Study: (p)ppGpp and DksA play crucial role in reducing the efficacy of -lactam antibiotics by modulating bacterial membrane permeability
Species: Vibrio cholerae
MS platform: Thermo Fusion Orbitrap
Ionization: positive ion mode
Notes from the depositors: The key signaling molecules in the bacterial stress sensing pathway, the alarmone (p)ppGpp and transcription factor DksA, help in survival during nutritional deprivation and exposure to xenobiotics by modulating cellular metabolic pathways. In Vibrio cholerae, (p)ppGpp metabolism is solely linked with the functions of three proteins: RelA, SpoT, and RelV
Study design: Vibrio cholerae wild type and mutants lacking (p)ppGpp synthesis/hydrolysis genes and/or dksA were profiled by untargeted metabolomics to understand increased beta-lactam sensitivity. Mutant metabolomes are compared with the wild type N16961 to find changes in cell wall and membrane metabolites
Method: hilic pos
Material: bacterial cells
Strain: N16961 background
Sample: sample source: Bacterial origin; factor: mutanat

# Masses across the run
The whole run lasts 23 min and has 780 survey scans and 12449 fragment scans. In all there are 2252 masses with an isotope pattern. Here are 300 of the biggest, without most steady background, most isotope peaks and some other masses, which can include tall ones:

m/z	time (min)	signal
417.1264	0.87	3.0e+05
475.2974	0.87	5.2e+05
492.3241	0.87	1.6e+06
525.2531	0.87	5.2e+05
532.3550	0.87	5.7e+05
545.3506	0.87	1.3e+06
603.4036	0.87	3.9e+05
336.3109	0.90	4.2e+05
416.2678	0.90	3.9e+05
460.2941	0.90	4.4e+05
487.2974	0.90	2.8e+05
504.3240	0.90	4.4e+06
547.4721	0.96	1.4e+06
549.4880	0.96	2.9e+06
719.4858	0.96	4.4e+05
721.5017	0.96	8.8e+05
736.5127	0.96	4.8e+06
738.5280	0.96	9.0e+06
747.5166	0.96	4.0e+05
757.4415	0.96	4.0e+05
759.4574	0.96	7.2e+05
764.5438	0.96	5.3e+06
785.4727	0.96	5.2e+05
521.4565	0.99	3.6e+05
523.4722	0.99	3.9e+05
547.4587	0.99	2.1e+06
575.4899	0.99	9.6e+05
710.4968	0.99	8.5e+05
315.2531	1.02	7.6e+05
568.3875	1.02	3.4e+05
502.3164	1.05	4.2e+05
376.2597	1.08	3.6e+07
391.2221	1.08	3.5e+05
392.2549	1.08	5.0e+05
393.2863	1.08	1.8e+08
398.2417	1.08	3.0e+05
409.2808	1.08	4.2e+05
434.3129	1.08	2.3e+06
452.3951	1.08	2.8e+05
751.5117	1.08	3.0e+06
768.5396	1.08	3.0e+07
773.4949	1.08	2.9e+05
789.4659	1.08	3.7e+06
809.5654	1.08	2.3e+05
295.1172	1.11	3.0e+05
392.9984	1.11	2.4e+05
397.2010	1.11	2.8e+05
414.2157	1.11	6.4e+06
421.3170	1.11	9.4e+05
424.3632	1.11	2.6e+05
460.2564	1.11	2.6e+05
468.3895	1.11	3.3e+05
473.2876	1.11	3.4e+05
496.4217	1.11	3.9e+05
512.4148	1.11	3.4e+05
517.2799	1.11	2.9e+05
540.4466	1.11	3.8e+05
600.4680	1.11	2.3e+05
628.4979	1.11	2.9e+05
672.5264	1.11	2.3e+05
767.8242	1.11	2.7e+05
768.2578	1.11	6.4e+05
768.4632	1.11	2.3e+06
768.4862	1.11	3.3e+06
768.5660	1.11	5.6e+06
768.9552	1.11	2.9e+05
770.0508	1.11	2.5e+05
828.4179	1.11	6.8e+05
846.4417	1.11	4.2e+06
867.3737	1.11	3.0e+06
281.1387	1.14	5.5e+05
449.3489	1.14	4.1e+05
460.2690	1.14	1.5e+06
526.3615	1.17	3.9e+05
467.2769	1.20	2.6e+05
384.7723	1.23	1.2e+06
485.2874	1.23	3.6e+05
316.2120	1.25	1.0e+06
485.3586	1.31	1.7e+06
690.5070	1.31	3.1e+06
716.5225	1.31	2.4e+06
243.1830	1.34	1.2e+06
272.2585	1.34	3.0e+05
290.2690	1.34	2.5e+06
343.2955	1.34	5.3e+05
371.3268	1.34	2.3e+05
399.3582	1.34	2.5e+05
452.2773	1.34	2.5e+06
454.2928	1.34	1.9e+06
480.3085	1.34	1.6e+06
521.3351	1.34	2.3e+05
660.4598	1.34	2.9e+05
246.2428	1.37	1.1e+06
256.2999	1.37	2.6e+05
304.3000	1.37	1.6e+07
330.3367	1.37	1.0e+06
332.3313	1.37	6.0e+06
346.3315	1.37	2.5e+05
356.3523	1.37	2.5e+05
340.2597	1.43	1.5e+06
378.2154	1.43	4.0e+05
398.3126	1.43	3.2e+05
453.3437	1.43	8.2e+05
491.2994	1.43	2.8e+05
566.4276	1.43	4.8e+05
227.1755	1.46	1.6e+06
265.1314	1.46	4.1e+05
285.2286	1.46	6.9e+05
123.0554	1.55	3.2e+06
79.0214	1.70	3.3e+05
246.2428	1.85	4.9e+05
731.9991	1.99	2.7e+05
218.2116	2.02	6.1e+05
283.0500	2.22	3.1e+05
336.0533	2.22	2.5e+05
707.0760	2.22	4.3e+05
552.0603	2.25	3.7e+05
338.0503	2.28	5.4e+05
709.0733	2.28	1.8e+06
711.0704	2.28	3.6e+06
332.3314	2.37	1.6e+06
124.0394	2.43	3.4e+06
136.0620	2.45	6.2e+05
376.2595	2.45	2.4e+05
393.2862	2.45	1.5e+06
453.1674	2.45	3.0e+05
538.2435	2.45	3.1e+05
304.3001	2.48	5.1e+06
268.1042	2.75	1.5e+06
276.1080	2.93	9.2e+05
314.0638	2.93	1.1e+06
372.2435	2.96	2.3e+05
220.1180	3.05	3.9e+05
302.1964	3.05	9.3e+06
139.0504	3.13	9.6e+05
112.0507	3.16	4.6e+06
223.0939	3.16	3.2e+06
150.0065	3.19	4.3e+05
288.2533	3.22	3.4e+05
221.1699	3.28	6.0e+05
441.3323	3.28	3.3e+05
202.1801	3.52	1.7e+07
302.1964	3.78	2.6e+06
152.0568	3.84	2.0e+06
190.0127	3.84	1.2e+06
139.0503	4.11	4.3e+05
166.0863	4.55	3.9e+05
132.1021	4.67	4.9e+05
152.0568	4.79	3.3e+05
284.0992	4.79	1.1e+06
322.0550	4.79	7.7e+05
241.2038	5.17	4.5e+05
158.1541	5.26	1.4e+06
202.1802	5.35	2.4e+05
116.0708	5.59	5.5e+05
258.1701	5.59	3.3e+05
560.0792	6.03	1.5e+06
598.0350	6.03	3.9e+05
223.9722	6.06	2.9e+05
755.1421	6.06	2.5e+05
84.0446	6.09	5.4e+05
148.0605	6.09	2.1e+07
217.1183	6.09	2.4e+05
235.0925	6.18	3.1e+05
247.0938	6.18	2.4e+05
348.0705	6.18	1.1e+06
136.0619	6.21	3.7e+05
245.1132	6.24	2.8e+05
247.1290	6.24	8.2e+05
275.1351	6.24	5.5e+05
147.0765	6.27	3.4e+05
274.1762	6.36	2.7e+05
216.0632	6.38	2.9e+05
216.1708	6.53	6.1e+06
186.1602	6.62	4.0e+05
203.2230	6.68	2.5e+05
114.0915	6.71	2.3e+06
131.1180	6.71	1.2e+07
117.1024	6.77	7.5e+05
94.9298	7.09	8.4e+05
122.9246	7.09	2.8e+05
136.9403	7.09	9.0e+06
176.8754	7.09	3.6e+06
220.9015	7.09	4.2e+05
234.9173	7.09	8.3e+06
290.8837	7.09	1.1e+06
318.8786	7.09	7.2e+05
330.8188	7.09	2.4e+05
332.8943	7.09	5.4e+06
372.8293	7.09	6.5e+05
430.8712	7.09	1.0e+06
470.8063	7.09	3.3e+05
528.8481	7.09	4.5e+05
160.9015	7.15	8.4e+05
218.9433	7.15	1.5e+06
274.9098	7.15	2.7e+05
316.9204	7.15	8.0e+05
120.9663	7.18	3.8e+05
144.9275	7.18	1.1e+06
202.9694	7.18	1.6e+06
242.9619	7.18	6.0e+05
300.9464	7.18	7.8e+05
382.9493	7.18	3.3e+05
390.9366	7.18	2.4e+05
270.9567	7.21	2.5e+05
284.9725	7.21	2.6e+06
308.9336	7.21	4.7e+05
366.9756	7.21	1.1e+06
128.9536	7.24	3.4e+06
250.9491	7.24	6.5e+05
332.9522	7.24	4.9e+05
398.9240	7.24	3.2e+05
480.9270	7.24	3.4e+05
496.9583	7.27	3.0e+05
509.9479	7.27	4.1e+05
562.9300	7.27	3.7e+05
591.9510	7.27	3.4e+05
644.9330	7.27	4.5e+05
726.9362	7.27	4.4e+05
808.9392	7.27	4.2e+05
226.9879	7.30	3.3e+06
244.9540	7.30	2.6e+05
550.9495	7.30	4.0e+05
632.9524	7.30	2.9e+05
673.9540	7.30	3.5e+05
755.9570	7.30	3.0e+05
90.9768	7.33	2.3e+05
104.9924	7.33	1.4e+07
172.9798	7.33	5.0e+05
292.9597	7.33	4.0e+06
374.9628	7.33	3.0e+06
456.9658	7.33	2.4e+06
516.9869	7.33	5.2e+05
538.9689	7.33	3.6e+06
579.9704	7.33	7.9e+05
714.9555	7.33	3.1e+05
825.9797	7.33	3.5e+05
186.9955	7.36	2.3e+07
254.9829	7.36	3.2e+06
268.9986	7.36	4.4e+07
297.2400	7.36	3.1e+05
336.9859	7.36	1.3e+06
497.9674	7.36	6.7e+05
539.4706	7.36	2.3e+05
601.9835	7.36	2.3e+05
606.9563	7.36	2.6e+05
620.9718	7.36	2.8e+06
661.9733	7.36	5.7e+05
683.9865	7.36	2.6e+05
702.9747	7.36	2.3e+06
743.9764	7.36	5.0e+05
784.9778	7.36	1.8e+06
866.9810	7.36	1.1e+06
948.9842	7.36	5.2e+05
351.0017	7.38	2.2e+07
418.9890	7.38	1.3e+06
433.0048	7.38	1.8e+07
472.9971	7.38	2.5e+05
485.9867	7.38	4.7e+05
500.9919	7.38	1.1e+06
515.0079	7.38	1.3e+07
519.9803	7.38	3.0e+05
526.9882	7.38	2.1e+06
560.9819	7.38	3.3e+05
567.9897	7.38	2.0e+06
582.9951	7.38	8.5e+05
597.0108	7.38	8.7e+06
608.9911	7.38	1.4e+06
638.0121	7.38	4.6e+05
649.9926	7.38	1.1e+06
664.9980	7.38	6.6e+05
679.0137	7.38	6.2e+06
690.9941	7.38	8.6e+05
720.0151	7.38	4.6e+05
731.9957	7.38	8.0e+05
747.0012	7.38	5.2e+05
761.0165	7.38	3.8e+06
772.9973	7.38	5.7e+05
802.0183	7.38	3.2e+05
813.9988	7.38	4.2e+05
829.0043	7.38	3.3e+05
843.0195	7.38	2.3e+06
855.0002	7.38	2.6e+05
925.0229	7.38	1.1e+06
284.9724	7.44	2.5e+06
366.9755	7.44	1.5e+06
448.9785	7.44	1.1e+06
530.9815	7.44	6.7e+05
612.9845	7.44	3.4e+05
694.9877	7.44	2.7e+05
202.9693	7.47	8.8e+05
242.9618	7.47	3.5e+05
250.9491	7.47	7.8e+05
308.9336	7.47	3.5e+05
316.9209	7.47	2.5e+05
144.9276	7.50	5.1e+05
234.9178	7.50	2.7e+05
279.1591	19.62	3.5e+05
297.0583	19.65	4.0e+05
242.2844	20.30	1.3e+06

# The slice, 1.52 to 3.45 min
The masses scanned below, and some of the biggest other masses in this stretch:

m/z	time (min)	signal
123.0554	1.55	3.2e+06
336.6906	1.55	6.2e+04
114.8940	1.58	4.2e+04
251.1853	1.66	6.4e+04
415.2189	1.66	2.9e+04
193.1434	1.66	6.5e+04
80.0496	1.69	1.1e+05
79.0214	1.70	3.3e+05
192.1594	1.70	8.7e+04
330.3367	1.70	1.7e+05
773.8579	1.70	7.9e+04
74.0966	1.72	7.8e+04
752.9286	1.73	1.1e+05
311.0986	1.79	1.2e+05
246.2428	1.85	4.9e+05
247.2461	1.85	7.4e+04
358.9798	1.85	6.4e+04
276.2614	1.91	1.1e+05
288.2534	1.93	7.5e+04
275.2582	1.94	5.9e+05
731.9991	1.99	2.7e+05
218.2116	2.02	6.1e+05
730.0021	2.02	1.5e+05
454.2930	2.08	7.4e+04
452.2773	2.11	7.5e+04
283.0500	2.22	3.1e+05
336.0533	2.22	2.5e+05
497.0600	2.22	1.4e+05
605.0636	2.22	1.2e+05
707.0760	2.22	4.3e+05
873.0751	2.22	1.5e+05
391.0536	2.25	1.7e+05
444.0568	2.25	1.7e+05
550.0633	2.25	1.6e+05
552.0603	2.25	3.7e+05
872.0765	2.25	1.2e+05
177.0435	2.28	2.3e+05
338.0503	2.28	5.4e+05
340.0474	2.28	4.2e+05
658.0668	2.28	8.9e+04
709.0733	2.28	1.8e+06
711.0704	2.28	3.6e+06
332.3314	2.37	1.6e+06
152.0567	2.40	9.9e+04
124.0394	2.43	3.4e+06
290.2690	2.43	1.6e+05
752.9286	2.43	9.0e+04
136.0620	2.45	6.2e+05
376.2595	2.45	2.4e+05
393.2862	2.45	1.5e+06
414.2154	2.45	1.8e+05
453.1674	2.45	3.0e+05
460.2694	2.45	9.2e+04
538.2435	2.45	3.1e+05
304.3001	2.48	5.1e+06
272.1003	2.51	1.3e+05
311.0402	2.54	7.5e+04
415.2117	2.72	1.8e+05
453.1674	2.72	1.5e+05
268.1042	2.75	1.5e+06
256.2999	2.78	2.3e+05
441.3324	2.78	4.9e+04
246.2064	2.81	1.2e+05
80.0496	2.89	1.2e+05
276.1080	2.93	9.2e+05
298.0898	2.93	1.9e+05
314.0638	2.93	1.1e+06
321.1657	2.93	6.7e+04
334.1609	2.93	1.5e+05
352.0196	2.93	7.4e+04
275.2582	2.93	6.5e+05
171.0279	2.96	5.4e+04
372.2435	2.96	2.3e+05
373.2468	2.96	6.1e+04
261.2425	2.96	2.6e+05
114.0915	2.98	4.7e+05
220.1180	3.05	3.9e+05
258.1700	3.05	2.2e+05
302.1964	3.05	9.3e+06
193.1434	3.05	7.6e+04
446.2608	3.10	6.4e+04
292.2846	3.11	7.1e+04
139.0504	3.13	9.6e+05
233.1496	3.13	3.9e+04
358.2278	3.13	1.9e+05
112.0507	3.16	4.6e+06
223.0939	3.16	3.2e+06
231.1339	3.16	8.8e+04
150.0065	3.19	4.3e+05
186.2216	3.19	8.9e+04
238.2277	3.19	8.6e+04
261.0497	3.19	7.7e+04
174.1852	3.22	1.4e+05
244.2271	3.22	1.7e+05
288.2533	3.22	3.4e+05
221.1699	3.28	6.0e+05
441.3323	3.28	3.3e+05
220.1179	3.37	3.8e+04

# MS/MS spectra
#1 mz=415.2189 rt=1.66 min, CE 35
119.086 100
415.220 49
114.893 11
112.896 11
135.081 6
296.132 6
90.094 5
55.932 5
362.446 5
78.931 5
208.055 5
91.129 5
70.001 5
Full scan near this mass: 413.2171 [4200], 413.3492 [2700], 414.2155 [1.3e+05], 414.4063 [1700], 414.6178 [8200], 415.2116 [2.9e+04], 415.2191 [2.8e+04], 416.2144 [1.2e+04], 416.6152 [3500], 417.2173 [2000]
Not annotated. The spectrum may be mixed.

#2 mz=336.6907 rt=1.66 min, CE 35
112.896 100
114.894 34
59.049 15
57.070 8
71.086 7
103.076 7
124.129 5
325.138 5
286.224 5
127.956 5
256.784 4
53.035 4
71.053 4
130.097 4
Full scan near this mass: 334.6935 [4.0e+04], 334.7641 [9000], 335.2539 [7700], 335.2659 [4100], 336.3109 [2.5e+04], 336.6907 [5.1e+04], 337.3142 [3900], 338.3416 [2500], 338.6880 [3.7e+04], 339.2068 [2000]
Reads as inorganic or metal-containing ion. Confidence 0.80.

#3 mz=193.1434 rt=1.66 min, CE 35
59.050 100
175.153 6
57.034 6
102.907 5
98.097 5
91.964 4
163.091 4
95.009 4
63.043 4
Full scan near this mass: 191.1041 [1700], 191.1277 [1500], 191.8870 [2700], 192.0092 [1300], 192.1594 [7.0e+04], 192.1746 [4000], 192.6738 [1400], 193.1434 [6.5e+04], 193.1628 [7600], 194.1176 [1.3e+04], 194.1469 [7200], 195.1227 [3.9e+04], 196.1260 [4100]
C9H21O4+; most likely C9H20O4 as [M+H]+. No structure assigned. Confidence 0.92. Class: Organooxygen compounds. This scan alone may not settle the call.
Candidates for C9H20O4 [M+H]+, with the chance of each: 2-[2-(2-hydroxypropoxy)propoxy]propan-1-ol, CC(O)COC(C)COC(C)CO (19%); 3-[3-(3-hydroxypropoxy)propoxy]propan-1-ol, OCCCOCCCOCCCO (11%); 1-[2-(2-hydroxypropoxy)propoxy]propan-2-ol, CC(O)COCC(C)OCC(C)O (5%); not listed (65%)

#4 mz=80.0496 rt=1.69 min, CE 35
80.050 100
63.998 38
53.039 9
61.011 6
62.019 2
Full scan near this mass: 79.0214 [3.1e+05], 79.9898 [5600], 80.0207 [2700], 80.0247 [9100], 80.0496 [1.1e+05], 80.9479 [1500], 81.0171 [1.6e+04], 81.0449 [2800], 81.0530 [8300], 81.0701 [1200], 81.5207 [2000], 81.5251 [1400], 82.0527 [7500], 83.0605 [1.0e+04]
Best ion formula, uncertain: C5H6N+. May be an in-source fragment.

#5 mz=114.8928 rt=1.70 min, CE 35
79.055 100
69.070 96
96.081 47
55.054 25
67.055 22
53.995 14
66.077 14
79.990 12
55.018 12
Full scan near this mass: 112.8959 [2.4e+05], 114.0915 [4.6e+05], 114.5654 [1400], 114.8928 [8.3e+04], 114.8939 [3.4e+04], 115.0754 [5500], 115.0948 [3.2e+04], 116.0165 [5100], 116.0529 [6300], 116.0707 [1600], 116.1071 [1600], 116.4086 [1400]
Not annotated.

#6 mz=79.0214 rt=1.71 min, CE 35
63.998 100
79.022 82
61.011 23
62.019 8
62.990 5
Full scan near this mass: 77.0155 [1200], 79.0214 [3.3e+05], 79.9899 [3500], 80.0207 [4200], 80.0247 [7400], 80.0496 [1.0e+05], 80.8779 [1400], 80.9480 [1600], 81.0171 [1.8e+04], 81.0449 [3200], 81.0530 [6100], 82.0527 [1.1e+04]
[M+H]+ of C2H6OS; probably Dimethyl sulfoxide, C[S+](C)[O-] or a near isomer. Confidence 0.87.
Candidates for C2H6OS [M+H]+, with the chance of each: Dimethyl sulfoxide, C[S+](C)[O-] (45%); not listed (55%)

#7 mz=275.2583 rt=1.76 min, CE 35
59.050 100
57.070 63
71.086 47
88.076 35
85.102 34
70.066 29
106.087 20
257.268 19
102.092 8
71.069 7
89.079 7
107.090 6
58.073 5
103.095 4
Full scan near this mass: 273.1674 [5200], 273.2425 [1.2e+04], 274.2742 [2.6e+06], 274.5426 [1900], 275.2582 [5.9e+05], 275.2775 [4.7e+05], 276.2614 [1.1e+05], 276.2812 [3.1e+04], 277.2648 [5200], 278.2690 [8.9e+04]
No annotation.

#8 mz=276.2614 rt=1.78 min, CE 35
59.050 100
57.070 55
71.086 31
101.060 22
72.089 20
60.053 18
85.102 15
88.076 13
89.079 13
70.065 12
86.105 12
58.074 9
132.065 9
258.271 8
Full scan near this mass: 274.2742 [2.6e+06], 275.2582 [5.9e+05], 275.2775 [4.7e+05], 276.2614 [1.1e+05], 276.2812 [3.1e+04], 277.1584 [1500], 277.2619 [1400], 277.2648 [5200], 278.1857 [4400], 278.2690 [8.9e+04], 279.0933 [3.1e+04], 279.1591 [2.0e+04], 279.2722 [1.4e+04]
Unknown.

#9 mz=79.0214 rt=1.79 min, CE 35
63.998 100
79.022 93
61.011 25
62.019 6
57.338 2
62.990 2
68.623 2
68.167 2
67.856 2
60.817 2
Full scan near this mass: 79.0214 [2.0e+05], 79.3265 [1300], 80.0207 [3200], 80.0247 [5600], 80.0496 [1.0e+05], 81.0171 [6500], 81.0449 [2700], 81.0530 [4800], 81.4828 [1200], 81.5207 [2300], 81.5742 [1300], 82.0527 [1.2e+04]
[M+H]+ of C2H6OS; probably Dimethyl sulfoxide, C[S+](C)[O-] or a near isomer. Confidence 0.87.
Candidates for C2H6OS [M+H]+, with the chance of each: Dimethyl sulfoxide, C[S+](C)[O-] (45%); not listed (55%)

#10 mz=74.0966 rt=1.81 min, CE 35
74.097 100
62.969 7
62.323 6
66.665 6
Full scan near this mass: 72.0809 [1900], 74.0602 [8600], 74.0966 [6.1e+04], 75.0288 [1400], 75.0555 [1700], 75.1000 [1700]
Best ion formula, uncertain: C4H12N+. May be an in-source fragment.

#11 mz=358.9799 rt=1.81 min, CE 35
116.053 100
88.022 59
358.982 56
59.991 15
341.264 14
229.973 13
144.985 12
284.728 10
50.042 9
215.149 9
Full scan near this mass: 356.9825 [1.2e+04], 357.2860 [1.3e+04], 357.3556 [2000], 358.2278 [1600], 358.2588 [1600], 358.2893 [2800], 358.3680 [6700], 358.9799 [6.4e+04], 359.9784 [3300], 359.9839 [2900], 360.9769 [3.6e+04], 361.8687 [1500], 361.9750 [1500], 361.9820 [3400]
Probably not a sample metabolite as such: aluminium adduct ion, AlC15H8O7S+. Confidence 0.62.

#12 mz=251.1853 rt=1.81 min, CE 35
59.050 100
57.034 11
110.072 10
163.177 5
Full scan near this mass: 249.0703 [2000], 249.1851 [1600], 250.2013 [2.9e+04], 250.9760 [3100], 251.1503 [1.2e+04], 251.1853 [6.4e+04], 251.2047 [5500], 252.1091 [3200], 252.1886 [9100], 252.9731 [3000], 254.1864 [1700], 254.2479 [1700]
Tentatively Tetrapropylene glycol, CC(O)COC(C)COC(C)COC(C)CO (C12H26O5, [M+H]+). Confidence 0.56.
Candidates for C12H26O5 [M+H]+, with the chance of each: Tetrapropylene glycol, CC(O)COC(C)COC(C)COC(C)CO (56%); CC(O)COC(C)COCC(C)OCC(C)O (10%); CCC(O)OC(C)COCC(C)OC(O)CC (7%); not listed (27%)

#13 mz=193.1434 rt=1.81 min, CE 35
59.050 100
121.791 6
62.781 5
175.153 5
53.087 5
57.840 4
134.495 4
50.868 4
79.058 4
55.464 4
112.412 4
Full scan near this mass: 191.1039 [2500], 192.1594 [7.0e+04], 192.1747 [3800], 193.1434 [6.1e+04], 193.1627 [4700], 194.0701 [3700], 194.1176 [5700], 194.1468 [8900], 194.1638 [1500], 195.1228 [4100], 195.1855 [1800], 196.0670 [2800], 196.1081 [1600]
The ion is C9H21O4+. Confidence 0.97.

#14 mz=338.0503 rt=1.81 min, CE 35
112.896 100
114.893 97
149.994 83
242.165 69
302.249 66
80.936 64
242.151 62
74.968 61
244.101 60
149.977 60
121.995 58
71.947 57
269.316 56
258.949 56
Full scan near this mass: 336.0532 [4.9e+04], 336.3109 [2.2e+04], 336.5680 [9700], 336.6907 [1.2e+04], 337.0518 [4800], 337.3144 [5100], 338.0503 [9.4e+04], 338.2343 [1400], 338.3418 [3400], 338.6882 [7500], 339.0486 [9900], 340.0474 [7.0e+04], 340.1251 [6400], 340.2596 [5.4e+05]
Reads as inorganic or metal-containing ion. This scan alone may not settle the call. Confidence 0.78.

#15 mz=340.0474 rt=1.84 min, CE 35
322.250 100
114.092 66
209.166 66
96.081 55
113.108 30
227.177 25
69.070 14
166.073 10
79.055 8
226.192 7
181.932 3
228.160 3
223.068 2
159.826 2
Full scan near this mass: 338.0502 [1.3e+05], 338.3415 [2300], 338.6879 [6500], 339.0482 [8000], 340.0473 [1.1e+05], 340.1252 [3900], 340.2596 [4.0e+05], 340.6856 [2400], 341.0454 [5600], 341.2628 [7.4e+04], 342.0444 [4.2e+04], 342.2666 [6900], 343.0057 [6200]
No confident match or formula. The spectrum may be mixed.

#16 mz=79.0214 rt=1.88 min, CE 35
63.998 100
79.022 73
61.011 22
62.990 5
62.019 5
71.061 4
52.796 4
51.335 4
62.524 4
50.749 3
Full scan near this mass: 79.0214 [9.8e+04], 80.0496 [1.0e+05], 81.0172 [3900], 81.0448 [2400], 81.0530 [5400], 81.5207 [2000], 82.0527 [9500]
[M+H]+ of C2H6OS; probably Dimethyl sulfoxide, C[S+](C)[O-] or a near isomer. Confidence 0.87.
Candidates for C2H6OS [M+H]+, with the chance of each: Dimethyl sulfoxide, C[S+](C)[O-] (45%); not listed (55%)

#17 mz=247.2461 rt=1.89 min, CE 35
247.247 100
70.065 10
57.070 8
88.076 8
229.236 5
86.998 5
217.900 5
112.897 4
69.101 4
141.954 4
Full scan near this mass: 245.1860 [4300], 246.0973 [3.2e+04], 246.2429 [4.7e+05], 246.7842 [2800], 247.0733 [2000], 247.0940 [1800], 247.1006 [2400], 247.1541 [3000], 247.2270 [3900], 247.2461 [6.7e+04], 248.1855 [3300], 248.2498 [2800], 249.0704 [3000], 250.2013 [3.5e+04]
Best ion formula, uncertain: C14H32NO2+. The selected precursor is its M+1 isotope peak. Confidence 0.83.

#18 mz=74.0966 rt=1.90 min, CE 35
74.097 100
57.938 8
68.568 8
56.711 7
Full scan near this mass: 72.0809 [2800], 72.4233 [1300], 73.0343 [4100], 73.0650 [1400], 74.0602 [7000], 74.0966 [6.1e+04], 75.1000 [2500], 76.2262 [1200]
Best ion formula, uncertain: C4H12N+. May be an in-source fragment.

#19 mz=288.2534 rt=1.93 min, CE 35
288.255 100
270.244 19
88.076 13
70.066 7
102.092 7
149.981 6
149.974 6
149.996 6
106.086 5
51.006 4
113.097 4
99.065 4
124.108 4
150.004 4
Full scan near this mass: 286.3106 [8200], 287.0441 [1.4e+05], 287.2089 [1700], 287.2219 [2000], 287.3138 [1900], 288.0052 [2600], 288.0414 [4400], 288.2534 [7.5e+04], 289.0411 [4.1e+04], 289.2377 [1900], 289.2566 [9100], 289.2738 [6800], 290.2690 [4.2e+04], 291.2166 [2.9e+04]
C16H34NO3+; most likely C16H33NO3 as [M+H]+. No structure assigned. Confidence 0.74.
Candidates for C16H33NO3 [M+H]+, with the chance of each: Lauryl diethanolamide, CCCCCCCCCCCC(=O)N(CCO)CCO (43%); not listed (57%)

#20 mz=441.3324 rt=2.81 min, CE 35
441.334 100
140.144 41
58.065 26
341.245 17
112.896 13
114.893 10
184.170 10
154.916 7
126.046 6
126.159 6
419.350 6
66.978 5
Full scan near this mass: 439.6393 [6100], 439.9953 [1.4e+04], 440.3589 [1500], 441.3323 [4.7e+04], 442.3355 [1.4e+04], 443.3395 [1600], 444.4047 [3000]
Best ion formula, uncertain: C24H45N2O5+. This scan alone may not settle the call. Confidence 0.70.

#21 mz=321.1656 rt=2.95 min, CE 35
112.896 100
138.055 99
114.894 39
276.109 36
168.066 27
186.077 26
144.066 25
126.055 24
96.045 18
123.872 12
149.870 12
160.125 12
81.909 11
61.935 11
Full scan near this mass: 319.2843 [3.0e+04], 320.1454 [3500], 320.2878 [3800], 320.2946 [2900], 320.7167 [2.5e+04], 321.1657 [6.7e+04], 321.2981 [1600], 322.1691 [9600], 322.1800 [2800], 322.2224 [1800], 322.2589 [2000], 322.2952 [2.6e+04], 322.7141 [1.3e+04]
The ion is C13H25N2O7+. Confidence 1.00. Class: Organooxygen compounds.

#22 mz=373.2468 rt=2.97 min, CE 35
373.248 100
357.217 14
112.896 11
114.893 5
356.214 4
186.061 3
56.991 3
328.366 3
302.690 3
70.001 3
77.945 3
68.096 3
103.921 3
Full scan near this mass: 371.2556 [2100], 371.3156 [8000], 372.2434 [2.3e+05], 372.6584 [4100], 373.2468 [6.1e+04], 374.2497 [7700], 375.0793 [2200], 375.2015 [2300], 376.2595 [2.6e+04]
The ion is C25H30N3+. The selected precursor is its M+1 isotope peak.

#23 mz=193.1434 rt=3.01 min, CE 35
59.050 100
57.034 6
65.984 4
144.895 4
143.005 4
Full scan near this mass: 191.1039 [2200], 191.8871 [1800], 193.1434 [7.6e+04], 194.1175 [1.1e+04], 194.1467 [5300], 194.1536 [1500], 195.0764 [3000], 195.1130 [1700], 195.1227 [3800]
The ion is C9H21O4+. Confidence 0.98.

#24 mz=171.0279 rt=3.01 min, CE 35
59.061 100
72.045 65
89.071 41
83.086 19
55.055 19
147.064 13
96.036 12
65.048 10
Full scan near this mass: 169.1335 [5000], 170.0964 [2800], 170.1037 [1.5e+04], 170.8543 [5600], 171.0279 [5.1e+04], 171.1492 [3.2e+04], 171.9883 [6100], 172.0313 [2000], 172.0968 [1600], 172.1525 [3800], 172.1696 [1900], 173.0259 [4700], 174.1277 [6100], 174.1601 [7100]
The ion is C3H8KN4O2+. This ion alone may not settle the call. Confidence 0.91.

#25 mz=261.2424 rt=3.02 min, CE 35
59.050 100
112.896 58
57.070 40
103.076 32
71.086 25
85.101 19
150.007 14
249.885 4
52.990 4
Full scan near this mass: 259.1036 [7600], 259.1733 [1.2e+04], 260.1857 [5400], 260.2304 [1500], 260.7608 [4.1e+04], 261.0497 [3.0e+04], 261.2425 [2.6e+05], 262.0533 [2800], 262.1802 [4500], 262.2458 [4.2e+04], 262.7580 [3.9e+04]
C15H33O3+; most likely C15H32O3 as [M+H]+. No structure assigned. Confidence 0.97.
Candidates for C15H32O3 [M+H]+, with the chance of each: 1-[2-(2-methoxyethoxy)ethoxy]decane, CCCCCCCCCCOCCOCCOC (45%); not listed (55%)

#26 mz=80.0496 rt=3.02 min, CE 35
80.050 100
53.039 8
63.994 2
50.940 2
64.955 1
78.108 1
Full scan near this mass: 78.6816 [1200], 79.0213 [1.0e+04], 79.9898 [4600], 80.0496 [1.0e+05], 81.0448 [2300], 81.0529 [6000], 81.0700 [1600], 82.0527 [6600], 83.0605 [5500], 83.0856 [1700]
The ion is C5H6N+. Confidence 1.00.

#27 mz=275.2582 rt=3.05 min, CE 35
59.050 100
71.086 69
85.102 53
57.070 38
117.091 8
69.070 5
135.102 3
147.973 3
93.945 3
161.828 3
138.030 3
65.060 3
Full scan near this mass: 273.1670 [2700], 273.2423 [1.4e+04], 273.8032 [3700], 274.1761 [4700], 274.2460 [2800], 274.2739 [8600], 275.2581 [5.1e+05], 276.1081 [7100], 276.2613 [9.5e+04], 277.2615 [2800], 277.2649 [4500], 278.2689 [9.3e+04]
C16H35O3+; most likely C16H34O3 as [M+H]+. No structure assigned. Confidence 0.99.
Candidates for C16H34O3 [M+H]+, with the chance of each: 1-(1-decoxypropan-2-yloxy)propan-2-ol, CCCCCCCCCCOCC(C)OCC(C)O (11%); CC(C)CCCC(C)CCOCC(C)OCC(C)O (in silico) (8%); not listed (81%)

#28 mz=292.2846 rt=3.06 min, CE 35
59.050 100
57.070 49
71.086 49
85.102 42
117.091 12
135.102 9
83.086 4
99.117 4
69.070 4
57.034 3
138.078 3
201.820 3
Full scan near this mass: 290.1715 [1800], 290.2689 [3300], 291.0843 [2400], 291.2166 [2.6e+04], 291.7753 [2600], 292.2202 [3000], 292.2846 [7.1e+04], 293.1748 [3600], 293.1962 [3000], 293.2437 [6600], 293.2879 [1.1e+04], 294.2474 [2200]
C16H38NO3+; most likely C16H34O3 as [M+NH4]+. No structure assigned. Confidence 0.95.

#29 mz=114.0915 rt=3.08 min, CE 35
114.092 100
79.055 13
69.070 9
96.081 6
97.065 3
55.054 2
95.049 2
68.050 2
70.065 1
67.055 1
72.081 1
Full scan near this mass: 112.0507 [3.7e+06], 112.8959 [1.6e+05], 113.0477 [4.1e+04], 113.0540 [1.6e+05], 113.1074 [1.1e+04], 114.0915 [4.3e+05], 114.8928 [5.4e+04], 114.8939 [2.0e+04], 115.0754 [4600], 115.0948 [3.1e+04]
The ion is C6H12NO+. Confidence 1.00.

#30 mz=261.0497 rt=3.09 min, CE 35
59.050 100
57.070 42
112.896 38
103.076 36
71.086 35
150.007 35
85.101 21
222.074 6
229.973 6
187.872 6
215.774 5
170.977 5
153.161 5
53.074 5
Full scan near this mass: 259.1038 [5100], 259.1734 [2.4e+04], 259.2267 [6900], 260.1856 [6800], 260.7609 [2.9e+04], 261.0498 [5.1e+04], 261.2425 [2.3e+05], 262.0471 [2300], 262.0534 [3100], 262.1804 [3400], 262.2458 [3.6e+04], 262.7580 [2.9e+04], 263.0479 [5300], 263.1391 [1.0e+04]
The ion is C8H10KN6O2+. This ion alone may not settle the call. Confidence 0.98.

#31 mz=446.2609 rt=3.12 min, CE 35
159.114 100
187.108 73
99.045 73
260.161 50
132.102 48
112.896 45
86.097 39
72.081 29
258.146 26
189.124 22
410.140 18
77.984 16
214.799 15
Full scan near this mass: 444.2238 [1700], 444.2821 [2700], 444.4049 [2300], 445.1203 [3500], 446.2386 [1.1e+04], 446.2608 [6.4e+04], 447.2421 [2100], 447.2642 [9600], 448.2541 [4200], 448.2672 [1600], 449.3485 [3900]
C19H36N5O7+; most likely C19H35N5O7 as [M+H]+. No structure assigned. Confidence 0.94.

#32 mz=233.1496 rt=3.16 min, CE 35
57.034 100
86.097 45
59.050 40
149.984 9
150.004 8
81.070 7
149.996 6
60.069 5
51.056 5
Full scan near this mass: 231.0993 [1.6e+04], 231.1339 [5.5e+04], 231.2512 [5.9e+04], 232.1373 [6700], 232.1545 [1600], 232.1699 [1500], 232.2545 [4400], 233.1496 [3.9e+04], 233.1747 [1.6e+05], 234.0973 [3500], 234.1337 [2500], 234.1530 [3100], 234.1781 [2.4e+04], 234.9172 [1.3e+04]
The ion is C10H21N2O4+. Confidence 0.99.

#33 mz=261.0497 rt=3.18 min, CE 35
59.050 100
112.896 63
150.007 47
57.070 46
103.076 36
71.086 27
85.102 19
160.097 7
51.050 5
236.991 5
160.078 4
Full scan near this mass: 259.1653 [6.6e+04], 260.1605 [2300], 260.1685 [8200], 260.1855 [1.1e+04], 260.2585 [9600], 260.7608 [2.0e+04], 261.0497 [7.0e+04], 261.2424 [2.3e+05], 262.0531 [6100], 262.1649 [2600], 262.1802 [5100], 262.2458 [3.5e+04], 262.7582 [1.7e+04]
The ion is C8H10KN6O2+. This ion alone may not settle the call. Confidence 0.98.

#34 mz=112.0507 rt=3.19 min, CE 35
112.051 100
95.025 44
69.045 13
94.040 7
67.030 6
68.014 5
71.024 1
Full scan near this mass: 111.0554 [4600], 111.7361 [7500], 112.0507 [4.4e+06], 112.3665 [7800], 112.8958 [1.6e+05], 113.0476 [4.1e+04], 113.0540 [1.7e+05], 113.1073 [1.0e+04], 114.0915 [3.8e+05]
Putatively Cytosine (C4H5N3O, [M+H]+): N=c1ccnc(O)[nH]1

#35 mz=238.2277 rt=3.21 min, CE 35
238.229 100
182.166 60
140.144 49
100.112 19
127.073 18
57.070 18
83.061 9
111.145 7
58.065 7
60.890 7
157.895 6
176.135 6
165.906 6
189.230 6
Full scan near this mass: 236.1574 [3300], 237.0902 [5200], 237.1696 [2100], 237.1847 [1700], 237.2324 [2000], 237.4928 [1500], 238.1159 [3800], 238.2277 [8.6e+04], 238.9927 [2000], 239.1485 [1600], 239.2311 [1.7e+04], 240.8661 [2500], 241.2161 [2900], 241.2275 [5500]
The ion is C14H28N3+. Confidence 0.98.

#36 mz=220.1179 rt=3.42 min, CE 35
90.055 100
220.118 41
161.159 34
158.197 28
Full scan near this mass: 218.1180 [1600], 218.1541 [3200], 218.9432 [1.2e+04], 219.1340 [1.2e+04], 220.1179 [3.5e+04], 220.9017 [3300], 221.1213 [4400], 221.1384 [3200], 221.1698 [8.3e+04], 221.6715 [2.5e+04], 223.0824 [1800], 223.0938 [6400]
The ion is C9H18NO5+. Confidence 0.95.
Candidates for C9H17NO5 [M+H]+, with the chance of each: pantothenic acid, CC(C)(CO)C(O)C(=O)NCCC(=O)O (38%); not listed (62%)

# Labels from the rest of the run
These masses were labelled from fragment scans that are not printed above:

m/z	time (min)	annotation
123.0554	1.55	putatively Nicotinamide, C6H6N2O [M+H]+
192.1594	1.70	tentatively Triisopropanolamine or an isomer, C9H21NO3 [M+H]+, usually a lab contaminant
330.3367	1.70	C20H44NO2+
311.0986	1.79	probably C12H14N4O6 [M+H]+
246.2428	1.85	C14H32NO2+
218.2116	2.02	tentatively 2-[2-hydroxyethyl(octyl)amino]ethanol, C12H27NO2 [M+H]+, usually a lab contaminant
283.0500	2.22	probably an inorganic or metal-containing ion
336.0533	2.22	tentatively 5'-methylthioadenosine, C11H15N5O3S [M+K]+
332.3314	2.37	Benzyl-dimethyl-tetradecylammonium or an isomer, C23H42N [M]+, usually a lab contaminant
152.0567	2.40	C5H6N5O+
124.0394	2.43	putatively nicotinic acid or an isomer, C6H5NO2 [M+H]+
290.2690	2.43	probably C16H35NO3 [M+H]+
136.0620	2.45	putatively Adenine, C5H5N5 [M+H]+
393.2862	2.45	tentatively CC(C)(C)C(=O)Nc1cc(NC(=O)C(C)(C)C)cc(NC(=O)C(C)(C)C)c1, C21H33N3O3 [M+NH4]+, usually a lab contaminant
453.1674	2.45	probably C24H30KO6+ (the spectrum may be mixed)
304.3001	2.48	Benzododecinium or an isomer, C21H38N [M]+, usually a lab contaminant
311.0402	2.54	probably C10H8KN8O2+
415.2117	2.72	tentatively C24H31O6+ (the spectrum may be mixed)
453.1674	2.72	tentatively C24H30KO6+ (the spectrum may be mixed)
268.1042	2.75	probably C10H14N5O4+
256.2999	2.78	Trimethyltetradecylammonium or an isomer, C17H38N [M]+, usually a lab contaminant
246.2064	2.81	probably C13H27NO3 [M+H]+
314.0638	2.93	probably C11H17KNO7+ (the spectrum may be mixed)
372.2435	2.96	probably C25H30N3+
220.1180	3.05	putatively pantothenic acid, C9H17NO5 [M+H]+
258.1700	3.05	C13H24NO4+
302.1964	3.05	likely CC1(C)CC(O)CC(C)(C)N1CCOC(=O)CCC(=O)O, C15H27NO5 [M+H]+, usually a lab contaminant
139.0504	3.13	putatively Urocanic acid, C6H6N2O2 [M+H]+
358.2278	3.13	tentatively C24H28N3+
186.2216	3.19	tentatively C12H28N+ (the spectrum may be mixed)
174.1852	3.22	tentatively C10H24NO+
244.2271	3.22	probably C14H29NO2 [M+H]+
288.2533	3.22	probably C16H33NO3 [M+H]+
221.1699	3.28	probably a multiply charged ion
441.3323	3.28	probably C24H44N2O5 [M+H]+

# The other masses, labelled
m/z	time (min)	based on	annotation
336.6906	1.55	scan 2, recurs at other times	probably an inorganic or metal-containing ion (perhaps background, or a peak's tail)
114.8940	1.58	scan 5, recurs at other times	unknown (perhaps background, or a peak's tail)
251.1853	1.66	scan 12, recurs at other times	tentatively Tetrapropylene glycol, C12H26O5 [M+H]+, usually a lab contaminant (perhaps background, or a peak's tail)
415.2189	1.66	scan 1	unknown
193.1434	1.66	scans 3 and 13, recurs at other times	probably C9H20O4 [M+H]+ (perhaps background, or a peak's tail)
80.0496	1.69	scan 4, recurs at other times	tentatively C5H6N+ (perhaps background, or a peak's tail)
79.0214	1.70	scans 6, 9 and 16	likely Dimethyl sulfoxide or an isomer, C2H6OS [M+H]+, usually a lab contaminant
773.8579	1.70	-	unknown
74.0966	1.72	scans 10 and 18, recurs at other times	tentatively C4H12N+ (perhaps background, or a peak's tail)
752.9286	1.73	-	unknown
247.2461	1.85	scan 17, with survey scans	probably an isotope peak of 246.2428
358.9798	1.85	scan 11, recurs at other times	probably an aluminium adduct ion (perhaps background, or a peak's tail)
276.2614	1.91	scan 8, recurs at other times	unknown (perhaps background, or a peak's tail)
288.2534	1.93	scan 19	probably C16H33NO3 [M+H]+
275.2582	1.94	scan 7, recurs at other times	unknown (perhaps background, or a peak's tail)
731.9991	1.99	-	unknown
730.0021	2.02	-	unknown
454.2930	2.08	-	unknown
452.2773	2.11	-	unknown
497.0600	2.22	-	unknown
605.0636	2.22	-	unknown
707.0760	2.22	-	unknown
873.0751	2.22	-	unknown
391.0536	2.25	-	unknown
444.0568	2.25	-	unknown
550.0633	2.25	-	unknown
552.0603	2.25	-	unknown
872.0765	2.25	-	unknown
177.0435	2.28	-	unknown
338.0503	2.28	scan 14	probably an inorganic or metal-containing ion
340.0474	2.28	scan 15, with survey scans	probably an isotope peak of 338.0503
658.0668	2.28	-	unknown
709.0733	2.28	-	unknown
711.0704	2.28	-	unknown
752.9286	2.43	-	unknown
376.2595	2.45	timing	probably [M+H]+ of the molecule that gives 393.2862 (C21H33N3O3), usually a lab contaminant
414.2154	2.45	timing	probably [M+K]+ of the molecule that gives 393.2862 (C21H33N3O3), usually a lab contaminant
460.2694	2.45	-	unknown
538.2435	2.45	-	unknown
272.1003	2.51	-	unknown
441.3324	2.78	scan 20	tentatively C24H45N2O5+
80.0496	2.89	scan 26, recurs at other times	C5H6N+ (perhaps background, or a peak's tail)
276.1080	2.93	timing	probably [M+H]+ of the molecule that gives 314.0638 (C11H17NO7)
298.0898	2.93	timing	probably [M+Na]+ of the molecule that gives 314.0638 (C11H17NO7)
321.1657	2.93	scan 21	C13H25N2O7+
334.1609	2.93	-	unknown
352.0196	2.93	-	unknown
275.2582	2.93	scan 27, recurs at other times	probably C16H34O3 [M+H]+ (perhaps background, or a peak's tail)
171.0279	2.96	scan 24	probably C3H8KN4O2+
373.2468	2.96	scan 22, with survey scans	probably an isotope peak of 372.2435
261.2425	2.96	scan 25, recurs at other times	probably C15H32O3 [M+H]+ (perhaps background, or a peak's tail)
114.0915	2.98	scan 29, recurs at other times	C6H12NO+ (perhaps background, or a peak's tail)
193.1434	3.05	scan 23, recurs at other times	C9H21O4+ (perhaps background, or a peak's tail)
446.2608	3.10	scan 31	probably C19H35N5O7 [M+H]+
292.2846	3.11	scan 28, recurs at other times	probably C16H34O3 [M+NH4]+ (perhaps background, or a peak's tail)
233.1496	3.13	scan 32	C10H21N2O4+
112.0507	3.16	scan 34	putatively Cytosine, C4H5N3O [M+H]+
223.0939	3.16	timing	probably [2M+H]+ of the molecule that gives 112.0507 (putatively Cytosine)
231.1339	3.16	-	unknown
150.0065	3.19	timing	probably [M+K]+ of the molecule that gives 112.0507 (putatively Cytosine)
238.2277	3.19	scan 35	C14H28N3+
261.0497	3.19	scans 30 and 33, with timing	probably [2M+K]+ of the molecule that gives 112.0507 (putatively Cytosine)
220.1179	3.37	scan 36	C9H18NO5+

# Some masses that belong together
- At 2.45 min, 3 masses probably come from one molecule, tentatively CC(C)(C)C(=O)Nc1cc(NC(=O)C(C)(C)C)cc(NC(=O)C(C)(C)C)c1 (C21H33N3O3), usually a lab contaminant: 393.2862 [M+NH4]+, 376.2595 [M+H]+ and 414.2154 [M+K]+.
- At 2.93 min, 3 masses probably come from one molecule, C11H17NO7: 314.0638 [M+K]+, 276.1080 [M+H]+ and 298.0898 [M+Na]+.
- At 3.16 min, 4 masses probably come from one molecule, putatively Cytosine (C4H5N3O): 112.0507 [M+H]+, 150.0065 [M+K]+, 223.0939 [2M+H]+ and 261.0497 [2M+K]+.